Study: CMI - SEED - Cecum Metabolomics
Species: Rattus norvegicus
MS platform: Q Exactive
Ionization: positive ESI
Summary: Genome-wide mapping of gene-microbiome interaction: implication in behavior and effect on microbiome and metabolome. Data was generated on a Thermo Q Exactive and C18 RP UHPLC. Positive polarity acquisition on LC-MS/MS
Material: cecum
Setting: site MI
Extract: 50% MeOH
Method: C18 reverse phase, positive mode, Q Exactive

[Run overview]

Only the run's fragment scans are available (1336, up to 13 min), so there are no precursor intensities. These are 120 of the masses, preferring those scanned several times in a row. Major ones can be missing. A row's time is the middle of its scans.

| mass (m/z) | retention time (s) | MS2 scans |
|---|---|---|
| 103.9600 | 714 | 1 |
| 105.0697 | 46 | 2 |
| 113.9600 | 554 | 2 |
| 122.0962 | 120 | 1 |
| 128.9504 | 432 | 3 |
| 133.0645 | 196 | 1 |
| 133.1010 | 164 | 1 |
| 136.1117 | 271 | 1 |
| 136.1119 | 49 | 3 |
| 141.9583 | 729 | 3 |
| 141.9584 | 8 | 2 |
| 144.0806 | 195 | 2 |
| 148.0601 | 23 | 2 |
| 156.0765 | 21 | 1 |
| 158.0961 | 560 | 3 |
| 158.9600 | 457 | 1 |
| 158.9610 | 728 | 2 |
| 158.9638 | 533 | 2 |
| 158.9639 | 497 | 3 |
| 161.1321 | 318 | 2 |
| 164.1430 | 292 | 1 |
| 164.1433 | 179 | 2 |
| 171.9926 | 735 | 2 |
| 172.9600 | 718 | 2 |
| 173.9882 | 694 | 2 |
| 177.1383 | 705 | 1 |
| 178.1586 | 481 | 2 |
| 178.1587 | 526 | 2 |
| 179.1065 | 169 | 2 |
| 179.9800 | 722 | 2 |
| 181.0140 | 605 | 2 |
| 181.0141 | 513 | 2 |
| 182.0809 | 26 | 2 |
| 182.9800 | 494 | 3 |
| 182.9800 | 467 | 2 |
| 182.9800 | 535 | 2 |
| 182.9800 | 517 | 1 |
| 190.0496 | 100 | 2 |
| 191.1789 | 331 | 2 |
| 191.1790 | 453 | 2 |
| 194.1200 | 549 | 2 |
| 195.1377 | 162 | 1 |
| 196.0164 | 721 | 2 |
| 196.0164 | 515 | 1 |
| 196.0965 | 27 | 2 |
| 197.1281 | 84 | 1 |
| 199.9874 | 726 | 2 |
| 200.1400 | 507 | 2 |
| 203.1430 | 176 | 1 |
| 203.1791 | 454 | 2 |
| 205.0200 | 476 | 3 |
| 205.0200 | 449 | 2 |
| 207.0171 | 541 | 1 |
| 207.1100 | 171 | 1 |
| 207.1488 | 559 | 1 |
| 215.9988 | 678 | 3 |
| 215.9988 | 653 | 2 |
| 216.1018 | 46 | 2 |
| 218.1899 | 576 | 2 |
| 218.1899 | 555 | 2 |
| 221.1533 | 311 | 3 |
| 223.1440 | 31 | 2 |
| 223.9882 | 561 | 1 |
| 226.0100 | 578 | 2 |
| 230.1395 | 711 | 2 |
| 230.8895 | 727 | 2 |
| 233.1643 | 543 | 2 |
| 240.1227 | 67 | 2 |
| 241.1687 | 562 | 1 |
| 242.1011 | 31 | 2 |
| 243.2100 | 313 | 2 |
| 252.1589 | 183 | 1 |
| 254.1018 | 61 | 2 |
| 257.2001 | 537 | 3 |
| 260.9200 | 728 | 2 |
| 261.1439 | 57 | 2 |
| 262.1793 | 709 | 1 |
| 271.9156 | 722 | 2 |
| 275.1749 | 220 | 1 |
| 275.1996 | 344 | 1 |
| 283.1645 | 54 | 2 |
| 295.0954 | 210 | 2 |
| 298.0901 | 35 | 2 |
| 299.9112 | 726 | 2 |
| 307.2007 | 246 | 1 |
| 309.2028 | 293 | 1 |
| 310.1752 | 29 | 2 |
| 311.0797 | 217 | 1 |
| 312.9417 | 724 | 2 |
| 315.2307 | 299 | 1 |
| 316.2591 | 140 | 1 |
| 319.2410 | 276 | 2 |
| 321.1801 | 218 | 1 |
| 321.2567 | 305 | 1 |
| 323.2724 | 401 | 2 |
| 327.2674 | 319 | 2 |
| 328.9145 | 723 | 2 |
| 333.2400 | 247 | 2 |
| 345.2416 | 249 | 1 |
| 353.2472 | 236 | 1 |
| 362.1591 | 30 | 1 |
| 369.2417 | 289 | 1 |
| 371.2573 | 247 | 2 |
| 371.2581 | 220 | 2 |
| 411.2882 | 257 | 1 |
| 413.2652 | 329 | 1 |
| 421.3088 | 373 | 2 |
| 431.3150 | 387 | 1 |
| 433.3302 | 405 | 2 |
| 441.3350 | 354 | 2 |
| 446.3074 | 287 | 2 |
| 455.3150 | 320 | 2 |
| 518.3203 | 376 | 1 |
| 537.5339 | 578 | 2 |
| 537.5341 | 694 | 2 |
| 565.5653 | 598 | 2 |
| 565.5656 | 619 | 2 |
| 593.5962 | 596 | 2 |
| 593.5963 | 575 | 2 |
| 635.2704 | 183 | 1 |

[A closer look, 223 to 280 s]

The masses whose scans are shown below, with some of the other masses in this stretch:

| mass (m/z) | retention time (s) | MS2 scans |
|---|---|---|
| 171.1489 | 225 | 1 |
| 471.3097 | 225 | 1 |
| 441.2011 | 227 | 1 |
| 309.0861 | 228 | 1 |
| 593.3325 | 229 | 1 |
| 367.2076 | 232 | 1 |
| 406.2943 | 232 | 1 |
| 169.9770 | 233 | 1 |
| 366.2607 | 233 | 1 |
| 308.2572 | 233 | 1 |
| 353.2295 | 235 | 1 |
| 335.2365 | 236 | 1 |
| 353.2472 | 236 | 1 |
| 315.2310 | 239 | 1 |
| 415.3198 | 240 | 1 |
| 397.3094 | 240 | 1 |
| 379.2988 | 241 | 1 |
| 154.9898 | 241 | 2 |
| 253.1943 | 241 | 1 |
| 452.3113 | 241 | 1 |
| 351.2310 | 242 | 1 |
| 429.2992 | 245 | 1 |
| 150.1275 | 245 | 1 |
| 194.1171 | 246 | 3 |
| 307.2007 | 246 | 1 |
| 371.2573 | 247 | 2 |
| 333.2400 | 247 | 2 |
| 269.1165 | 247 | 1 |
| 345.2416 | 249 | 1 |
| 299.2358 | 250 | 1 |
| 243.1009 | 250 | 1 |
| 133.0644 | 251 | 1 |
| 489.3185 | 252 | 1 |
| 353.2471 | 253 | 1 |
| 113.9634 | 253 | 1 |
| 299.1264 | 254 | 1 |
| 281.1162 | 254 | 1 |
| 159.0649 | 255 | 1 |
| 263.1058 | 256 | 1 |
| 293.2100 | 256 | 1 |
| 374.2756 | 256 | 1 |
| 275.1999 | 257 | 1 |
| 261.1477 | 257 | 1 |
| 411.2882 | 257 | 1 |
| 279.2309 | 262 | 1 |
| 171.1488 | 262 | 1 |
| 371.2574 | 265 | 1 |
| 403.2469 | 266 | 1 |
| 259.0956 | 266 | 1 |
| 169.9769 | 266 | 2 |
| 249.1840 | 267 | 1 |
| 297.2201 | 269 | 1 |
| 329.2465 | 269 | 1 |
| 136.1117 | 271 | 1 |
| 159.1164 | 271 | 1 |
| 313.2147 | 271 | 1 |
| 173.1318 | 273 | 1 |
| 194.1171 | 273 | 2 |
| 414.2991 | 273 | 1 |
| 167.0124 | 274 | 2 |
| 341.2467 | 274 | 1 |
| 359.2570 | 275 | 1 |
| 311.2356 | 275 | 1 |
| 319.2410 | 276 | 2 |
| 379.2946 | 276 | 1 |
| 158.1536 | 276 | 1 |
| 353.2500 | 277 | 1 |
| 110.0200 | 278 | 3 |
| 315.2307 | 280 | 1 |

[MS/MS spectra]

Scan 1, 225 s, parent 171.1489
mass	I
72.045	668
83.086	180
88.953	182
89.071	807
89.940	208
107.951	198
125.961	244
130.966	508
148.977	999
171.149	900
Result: Tentative composition C9H19N2O+.

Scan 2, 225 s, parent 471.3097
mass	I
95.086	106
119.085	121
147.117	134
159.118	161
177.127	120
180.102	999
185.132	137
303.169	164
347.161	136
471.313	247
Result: Tentative composition C29H43O5+. Another ion of the same compound would help confirm this. Some main peaks are unassigned, so the spectrum may be mixed.

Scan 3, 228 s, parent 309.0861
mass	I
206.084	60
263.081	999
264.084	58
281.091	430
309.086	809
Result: Likely Flazin, O=C(O)c1cc2c([nH]c3ccccc32)c(-c2ccc(CO)o2)n1 (C17H12N2O4, [M+H]+). Estimated probability 0.76.
Possible structures for C17H12N2O4 [M+H]+ (probability):
  Flazin, O=C(O)c1cc2c([nH]c3ccccc32)c(-c2ccc(CO)o2)n1, p=0.76
  something else, p=0.24
Assigned peaks:
  309.086 = C17H13N2O4+ precursor
  281.091 = C16H13N2O3+ loss of CO
  263.081 = C16H11N2O2+ loss of CH2O2

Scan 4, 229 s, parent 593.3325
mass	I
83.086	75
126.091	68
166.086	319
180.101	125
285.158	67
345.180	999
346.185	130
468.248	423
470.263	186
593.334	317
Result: Tentatively Urobilinogen, CCC1=C(C)C(Cc2[nH]c(Cc3[nH]c(CC4NC(=O)C(C)=C4CC)c(C)c3CCC(=O)O)c(CCC(=O)O)c2C)NC1=O (C33H44N4O6, [M+H]+). Estimated probability 0.54. Class: Tetrapyrroles and derivatives.
Possible structures for C33H44N4O6 [M+H]+ (probability):
  Urobilinogen, CCC1=C(C)C(Cc2[nH]c(Cc3[nH]c(CC4NC(=O)C(C)=C4CC)c(C)c3CCC(=O)O)c(CCC(=O)O)c2C)NC1=O, p=0.54
  something else, p=0.46
Assigned peaks:
  593.334 = C33H45N4O6+ precursor
  470.263 = C26H36N3O5+
  468.248 = C26H34N3O5+
  345.180 = C19H25N2O4+
  285.158 = C17H21N2O2+
  180.101 = C10H14NO2+
  166.086 = C9H12NO2+
  126.091 = C7H12NO+
  83.086 = C6H11+

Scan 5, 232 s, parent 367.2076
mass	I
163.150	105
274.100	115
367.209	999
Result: Tentative composition C18H32NaO6+. A better scan would help confirm this.

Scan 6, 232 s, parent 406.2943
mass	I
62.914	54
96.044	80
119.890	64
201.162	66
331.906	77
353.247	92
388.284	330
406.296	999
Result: Tentative composition C24H40NO4+. Estimated probability 0.88.
Assigned peaks:
  406.296 = C24H40NO4+ precursor
  388.284 = C24H38NO3+ loss of H2O
  353.247 = C24H33O2+ loss of 2 H2O + NH3
  96.044 = C5H6NO+

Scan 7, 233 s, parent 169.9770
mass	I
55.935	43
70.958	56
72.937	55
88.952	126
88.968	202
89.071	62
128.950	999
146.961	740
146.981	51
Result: Likely inorganic or metal-containing ion. Estimated probability 0.80.

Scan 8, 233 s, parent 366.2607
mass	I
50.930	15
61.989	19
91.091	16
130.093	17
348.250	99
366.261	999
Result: Tentative composition C19H37NNaO4+. Estimated probability 0.78.
Assigned peaks:
  366.261 = C19H37NNaO4+ precursor
  348.250 = C19H35NNaO3+ loss of H2O

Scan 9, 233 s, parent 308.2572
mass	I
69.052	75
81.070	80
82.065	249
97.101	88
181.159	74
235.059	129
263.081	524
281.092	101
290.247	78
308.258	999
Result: Neutral losses: H2O to 290.247. By mass alone: 97.101 C7H13+, 82.065 C5H8N+, 81.070 C6H9+.

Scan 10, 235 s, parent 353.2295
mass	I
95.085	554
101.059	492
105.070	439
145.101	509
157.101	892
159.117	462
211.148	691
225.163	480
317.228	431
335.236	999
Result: By mass alone: 159.117 C12H15+, 157.101 C12H13+, 145.101 C11H13+, 105.070 C8H9+, 101.059 C5H9O2+, 95.085 C7H11+.

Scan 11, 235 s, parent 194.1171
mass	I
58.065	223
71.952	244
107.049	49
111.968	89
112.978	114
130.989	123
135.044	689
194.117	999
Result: Ion C11H16NO2+, likely [M]+ of C11H16NO2; structure open. Estimated probability 0.81.
Possible structures for C11H16NO2 [M]+ (probability):
  (4-carboxyphenyl)methyl-trimethylazanium, C[N+](C)(C)Cc1ccc(C(=O)O)cc1, p=0.48
  (3-carboxyphenyl)methyl-trimethylazanium, C[N+](C)(C)Cc1cccc(C(=O)O)c1, p=0.03
  something else, p=0.49
Assigned peaks:
  194.117 = C11H16NO2+ precursor
  135.044 = C8H7O2+ loss of C3H9N
  107.049 = C7H7O+ loss of C4H9NO
  58.065 = C3H8N+

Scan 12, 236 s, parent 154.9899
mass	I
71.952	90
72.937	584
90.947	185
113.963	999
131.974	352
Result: Likely inorganic or metal-containing ion. Estimated probability 0.80.

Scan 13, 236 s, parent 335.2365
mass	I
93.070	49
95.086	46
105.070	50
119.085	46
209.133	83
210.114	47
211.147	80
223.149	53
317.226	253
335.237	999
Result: Tentative composition C24H31O+. Estimated probability 0.84.
Assigned peaks:
  335.237 = C24H31O+ precursor
  317.226 = C24H29+ loss of H2O
  223.149 = C17H19+
  209.133 = C16H17+
  119.085 = C9H11+
  105.070 = C8H9+
  95.086 = C7H11+
  93.070 = C7H9+

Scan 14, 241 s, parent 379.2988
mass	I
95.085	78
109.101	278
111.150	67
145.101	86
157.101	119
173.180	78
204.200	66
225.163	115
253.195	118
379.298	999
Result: Tentative composition C27H39O+. Estimated probability 0.82.
Assigned peaks:
  379.298 = C27H39O+ precursor
  253.195 = C19H25+
  225.163 = C17H21+
  157.101 = C12H13+
  145.101 = C11H13+
  109.101 = C8H13+
  95.085 = C7H11+

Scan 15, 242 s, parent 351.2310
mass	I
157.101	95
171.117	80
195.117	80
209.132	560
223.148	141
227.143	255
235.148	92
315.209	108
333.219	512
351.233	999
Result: By mass alone: 171.117 C13H15+, 157.101 C12H13+.

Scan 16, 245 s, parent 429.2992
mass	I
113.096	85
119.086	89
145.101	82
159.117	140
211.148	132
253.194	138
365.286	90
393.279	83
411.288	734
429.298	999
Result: Ion C27H41O4+, likely [M+H]+ of C27H40O4; structure open. Estimated probability 0.71. Class: Steroids and steroid derivatives.
Possible structures for C27H40O4 [M+H]+ (probability):
  17(20)-Dehydrocryptogenin, CC(C(=O)CCC(C)CO)=C1C(=O)CC2C3CC=C4CC(O)CCC4(C)C3CCC12C, p=0.17
  something else, p=0.83
Assigned peaks:
  429.298 = C27H41O4+ precursor
  411.288 = C27H39O3+ loss of H2O
  393.279 = C27H37O2+ loss of 2 H2O
  253.194 = C19H25+
  211.148 = C16H19+
  159.117 = C12H15+
  145.101 = C11H13+
  119.086 = C9H11+
  113.096 = C7H13O+

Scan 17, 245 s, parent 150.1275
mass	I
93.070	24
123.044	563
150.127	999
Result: Composition C10H16N+; not identified further.

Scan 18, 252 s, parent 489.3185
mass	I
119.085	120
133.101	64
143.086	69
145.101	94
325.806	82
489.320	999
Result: Tentative composition C29H45O6+. A better scan would help confirm this. Estimated probability 0.85.
Assigned peaks:
  489.320 = C29H45O6+ precursor
  145.101 = C11H13+
  143.086 = C11H11+
  133.101 = C10H13+
  119.085 = C9H11+

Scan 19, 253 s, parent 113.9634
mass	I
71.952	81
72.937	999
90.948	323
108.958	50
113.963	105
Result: Probably not a sample metabolite as such: iron adduct ion, FeC2H4NO+. Estimated probability 0.97.

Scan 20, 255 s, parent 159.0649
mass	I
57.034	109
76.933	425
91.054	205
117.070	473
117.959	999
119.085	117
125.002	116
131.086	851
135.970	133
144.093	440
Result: Tentative composition C7H11O4+. A better scan would help confirm this.

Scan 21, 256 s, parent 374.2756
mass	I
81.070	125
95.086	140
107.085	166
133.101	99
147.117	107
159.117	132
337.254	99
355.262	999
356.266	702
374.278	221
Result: Tentative composition C24H37O3+. What was isolated is the M+1 isotope of that ion. Estimated probability 0.89.

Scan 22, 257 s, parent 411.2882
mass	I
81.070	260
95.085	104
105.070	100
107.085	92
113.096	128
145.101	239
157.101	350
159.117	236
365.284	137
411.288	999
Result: Composition C27H39O3+; not identified further. Estimated probability 1.00.
Assigned peaks:
  411.288 = C27H39O3+ precursor
  365.284 = C26H37O+ loss of CH2O2
  159.117 = C12H15+
  157.101 = C12H13+
  145.101 = C11H13+
  113.096 = C7H13O+
  107.085 = C8H11+
  105.070 = C8H9+
  95.085 = C7H11+
  81.070 = C6H9+

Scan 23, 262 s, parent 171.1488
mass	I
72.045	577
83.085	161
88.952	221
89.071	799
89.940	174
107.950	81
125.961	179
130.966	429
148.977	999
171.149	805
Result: Tentative composition C9H19N2O+.

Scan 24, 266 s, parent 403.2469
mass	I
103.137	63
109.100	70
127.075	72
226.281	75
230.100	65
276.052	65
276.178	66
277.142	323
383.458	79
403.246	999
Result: Tentative composition C24H35O5+. Estimated probability 0.73.
Possible structures for C24H34O5 [M+H]+ (probability):
  COCOc1cc2c(cc1CC=C(C)CCC=C(C)CCC1OC1(C)C)OCO2, p=0.09
  COC1=C(OCC2CC=C(C)CC2)CC2OC(O)C3C=C(C(C)=O)CCC3C2C1, p=0.04
  something else, p=0.87
Assigned peaks:
  403.246 = C24H35O5+ precursor
  277.142 = C16H21O4+
  127.075 = C7H11O2+
  109.100 = C8H13+

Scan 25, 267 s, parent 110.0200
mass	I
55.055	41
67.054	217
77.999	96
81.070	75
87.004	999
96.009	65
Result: No annotation.

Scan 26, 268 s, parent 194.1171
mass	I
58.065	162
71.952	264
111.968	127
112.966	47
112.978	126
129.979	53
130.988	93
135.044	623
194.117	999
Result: Ion C11H16NO2+, likely [M]+ of C11H16NO2; structure open. Estimated probability 0.81.
Possible structures for C11H16NO2 [M]+ (probability):
  (4-carboxyphenyl)methyl-trimethylazanium, C[N+](C)(C)Cc1ccc(C(=O)O)cc1, p=0.48
  (3-carboxyphenyl)methyl-trimethylazanium, C[N+](C)(C)Cc1cccc(C(=O)O)c1, p=0.03
  something else, p=0.49
Assigned peaks:
  194.117 = C11H16NO2+ precursor
  135.044 = C8H7O2+ loss of C3H9N
  58.065 = C3H8N+

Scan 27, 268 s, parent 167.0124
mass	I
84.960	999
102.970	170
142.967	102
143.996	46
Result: Likely inorganic or metal-containing ion. Estimated probability 0.80.

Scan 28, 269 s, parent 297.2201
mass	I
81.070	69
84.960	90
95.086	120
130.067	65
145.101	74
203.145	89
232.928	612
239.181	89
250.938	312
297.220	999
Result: Composition C21H29O+; not identified further. A better scan would help confirm this.

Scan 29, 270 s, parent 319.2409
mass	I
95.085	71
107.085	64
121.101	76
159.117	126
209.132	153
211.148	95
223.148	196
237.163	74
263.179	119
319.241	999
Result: Tentative composition C24H31+. Estimated probability 0.77.
Assigned peaks:
  319.241 = C24H31+ precursor
  263.179 = C20H23+ loss of C4H8
  237.163 = C18H21+ loss of C6H10
  223.148 = C17H19+ loss of C7H12
  211.148 = C16H19+
  209.132 = C16H17+
  159.117 = C12H15+
  121.101 = C9H13+
  107.085 = C8H11+
  95.085 = C7H11+

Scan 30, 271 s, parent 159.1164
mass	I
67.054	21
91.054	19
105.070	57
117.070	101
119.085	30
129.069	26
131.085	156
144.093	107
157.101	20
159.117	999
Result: Composition C12H15+; not identified further. Estimated probability 1.00.
Assigned peaks:
  159.117 = C12H15+ precursor
  144.093 = C11H12+•
  131.085 = C10H11+ loss of C2H4
  129.069 = C10H9+ loss of C2H6
  119.085 = C9H11+ loss of C3H4
  117.070 = C9H9+ loss of C3H6
  105.070 = C8H9+ loss of C4H6
  91.054 = C7H7+ loss of C5H8
  67.054 = C5H7+ loss of C7H8

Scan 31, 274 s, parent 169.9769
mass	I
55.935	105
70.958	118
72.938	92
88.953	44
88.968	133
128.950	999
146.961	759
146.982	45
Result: Likely inorganic or metal-containing ion. Estimated probability 0.80.

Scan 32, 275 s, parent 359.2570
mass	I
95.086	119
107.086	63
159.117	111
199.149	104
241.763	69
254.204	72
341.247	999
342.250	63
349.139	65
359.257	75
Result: Composition C23H35O3+; not identified further. Estimated probability 1.00. Class: Steroids and steroid derivatives.
Assigned peaks:
  359.257 = C23H35O3+ precursor
  341.247 = C23H33O2+ loss of H2O
  199.149 = C15H19+
  159.117 = C12H15+
  107.086 = C8H11+
  95.086 = C7H11+

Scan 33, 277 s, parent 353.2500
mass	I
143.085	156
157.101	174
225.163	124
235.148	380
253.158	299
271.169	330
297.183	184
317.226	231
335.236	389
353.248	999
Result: By mass alone: 143.085 C11H11+.

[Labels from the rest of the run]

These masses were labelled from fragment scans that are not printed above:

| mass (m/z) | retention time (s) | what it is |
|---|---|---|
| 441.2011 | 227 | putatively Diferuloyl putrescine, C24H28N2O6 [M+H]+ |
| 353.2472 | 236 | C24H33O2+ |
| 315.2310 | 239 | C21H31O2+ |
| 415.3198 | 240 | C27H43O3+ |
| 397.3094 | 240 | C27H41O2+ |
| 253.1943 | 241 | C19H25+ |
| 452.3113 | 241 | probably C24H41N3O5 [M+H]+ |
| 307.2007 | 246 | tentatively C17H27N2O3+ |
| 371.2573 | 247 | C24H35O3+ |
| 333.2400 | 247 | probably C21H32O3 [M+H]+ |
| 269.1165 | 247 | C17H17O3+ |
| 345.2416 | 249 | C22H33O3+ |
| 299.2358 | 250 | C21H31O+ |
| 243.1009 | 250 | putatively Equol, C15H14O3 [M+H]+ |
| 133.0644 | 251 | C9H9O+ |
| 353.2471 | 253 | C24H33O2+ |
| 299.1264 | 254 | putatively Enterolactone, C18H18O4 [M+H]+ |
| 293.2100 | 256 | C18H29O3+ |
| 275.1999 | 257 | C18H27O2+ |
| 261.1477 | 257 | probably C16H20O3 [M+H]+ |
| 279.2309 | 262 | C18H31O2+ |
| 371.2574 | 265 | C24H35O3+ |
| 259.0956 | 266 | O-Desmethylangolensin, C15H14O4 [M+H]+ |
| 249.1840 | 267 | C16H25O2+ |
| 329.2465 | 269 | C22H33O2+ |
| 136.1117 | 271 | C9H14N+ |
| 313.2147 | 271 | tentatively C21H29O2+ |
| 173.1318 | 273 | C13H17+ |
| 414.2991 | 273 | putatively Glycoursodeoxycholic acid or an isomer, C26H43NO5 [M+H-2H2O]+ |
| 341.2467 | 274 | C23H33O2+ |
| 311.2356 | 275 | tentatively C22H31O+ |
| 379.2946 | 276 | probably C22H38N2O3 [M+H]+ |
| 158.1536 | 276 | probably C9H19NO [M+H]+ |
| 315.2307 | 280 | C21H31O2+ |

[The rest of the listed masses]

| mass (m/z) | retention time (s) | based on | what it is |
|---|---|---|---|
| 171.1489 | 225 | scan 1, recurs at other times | tentatively C9H19N2O+ (perhaps background, or a peak's tail) |
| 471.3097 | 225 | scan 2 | tentatively C29H43O5+ (the spectrum may be mixed) |
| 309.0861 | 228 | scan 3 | likely Flazin, C17H12N2O4 [M+H]+ |
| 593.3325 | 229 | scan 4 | tentatively Urobilinogen, C33H44N4O6 [M+H]+ |
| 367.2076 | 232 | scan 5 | tentatively C18H32NaO6+ |
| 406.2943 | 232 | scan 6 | tentatively C24H40NO4+ |
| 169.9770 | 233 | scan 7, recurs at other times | probably an inorganic or metal-containing ion (perhaps background, or a peak's tail) |
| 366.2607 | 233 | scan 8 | tentatively C19H37NNaO4+ |
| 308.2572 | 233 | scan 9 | no label |
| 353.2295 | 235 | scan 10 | no label |
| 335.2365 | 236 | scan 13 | tentatively C24H31O+ |
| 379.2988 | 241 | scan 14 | tentatively C27H39O+ |
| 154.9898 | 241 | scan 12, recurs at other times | probably an inorganic or metal-containing ion (perhaps background, or a peak's tail) |
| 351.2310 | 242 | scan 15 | no label |
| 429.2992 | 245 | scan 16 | probably C27H40O4 [M+H]+ |
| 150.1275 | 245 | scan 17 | probably C10H16N+ |
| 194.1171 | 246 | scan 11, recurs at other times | probably C11H16NO2 [M]+ (perhaps background, or a peak's tail) |
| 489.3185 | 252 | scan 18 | tentatively C29H45O6+ |
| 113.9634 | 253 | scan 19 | probably an iron adduct ion |
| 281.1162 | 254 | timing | probably [M+H-H2O]+ of the molecule that gives 299.1264 (putatively Enterolactone) |
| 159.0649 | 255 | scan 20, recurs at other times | tentatively C7H11O4+ (perhaps background, or a peak's tail) |
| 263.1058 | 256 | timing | probably [M+H-2H2O]+ of the molecule that gives 299.1264 (putatively Enterolactone) |
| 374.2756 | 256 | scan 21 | perhaps an isotope peak of C24H37O3+ |
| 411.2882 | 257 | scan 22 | C27H39O3+ |
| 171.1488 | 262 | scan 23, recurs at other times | tentatively C9H19N2O+ (perhaps background, or a peak's tail) |
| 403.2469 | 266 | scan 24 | tentatively C24H35O5+ |
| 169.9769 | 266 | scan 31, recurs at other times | probably an inorganic or metal-containing ion (perhaps background, or a peak's tail) |
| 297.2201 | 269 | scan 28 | probably C21H29O+ |
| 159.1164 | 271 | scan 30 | C12H15+ |
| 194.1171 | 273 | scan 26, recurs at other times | probably C11H16NO2 [M]+ (perhaps background, or a peak's tail) |
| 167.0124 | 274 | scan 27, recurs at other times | probably an inorganic or metal-containing ion (perhaps background, or a peak's tail) |
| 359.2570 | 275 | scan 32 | C23H35O3+ |
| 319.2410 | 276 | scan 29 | tentatively C24H31+ |
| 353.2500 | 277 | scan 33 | no label |
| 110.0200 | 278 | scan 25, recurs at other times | no label (perhaps background, or a peak's tail) |

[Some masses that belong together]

- At 254 s, 3 masses probably come from one molecule, putatively Enterolactone (C18H18O4): 299.1264 [M+H]+, 281.1162 [M+H-H2O]+ and 263.1058 [M+H-2H2O]+.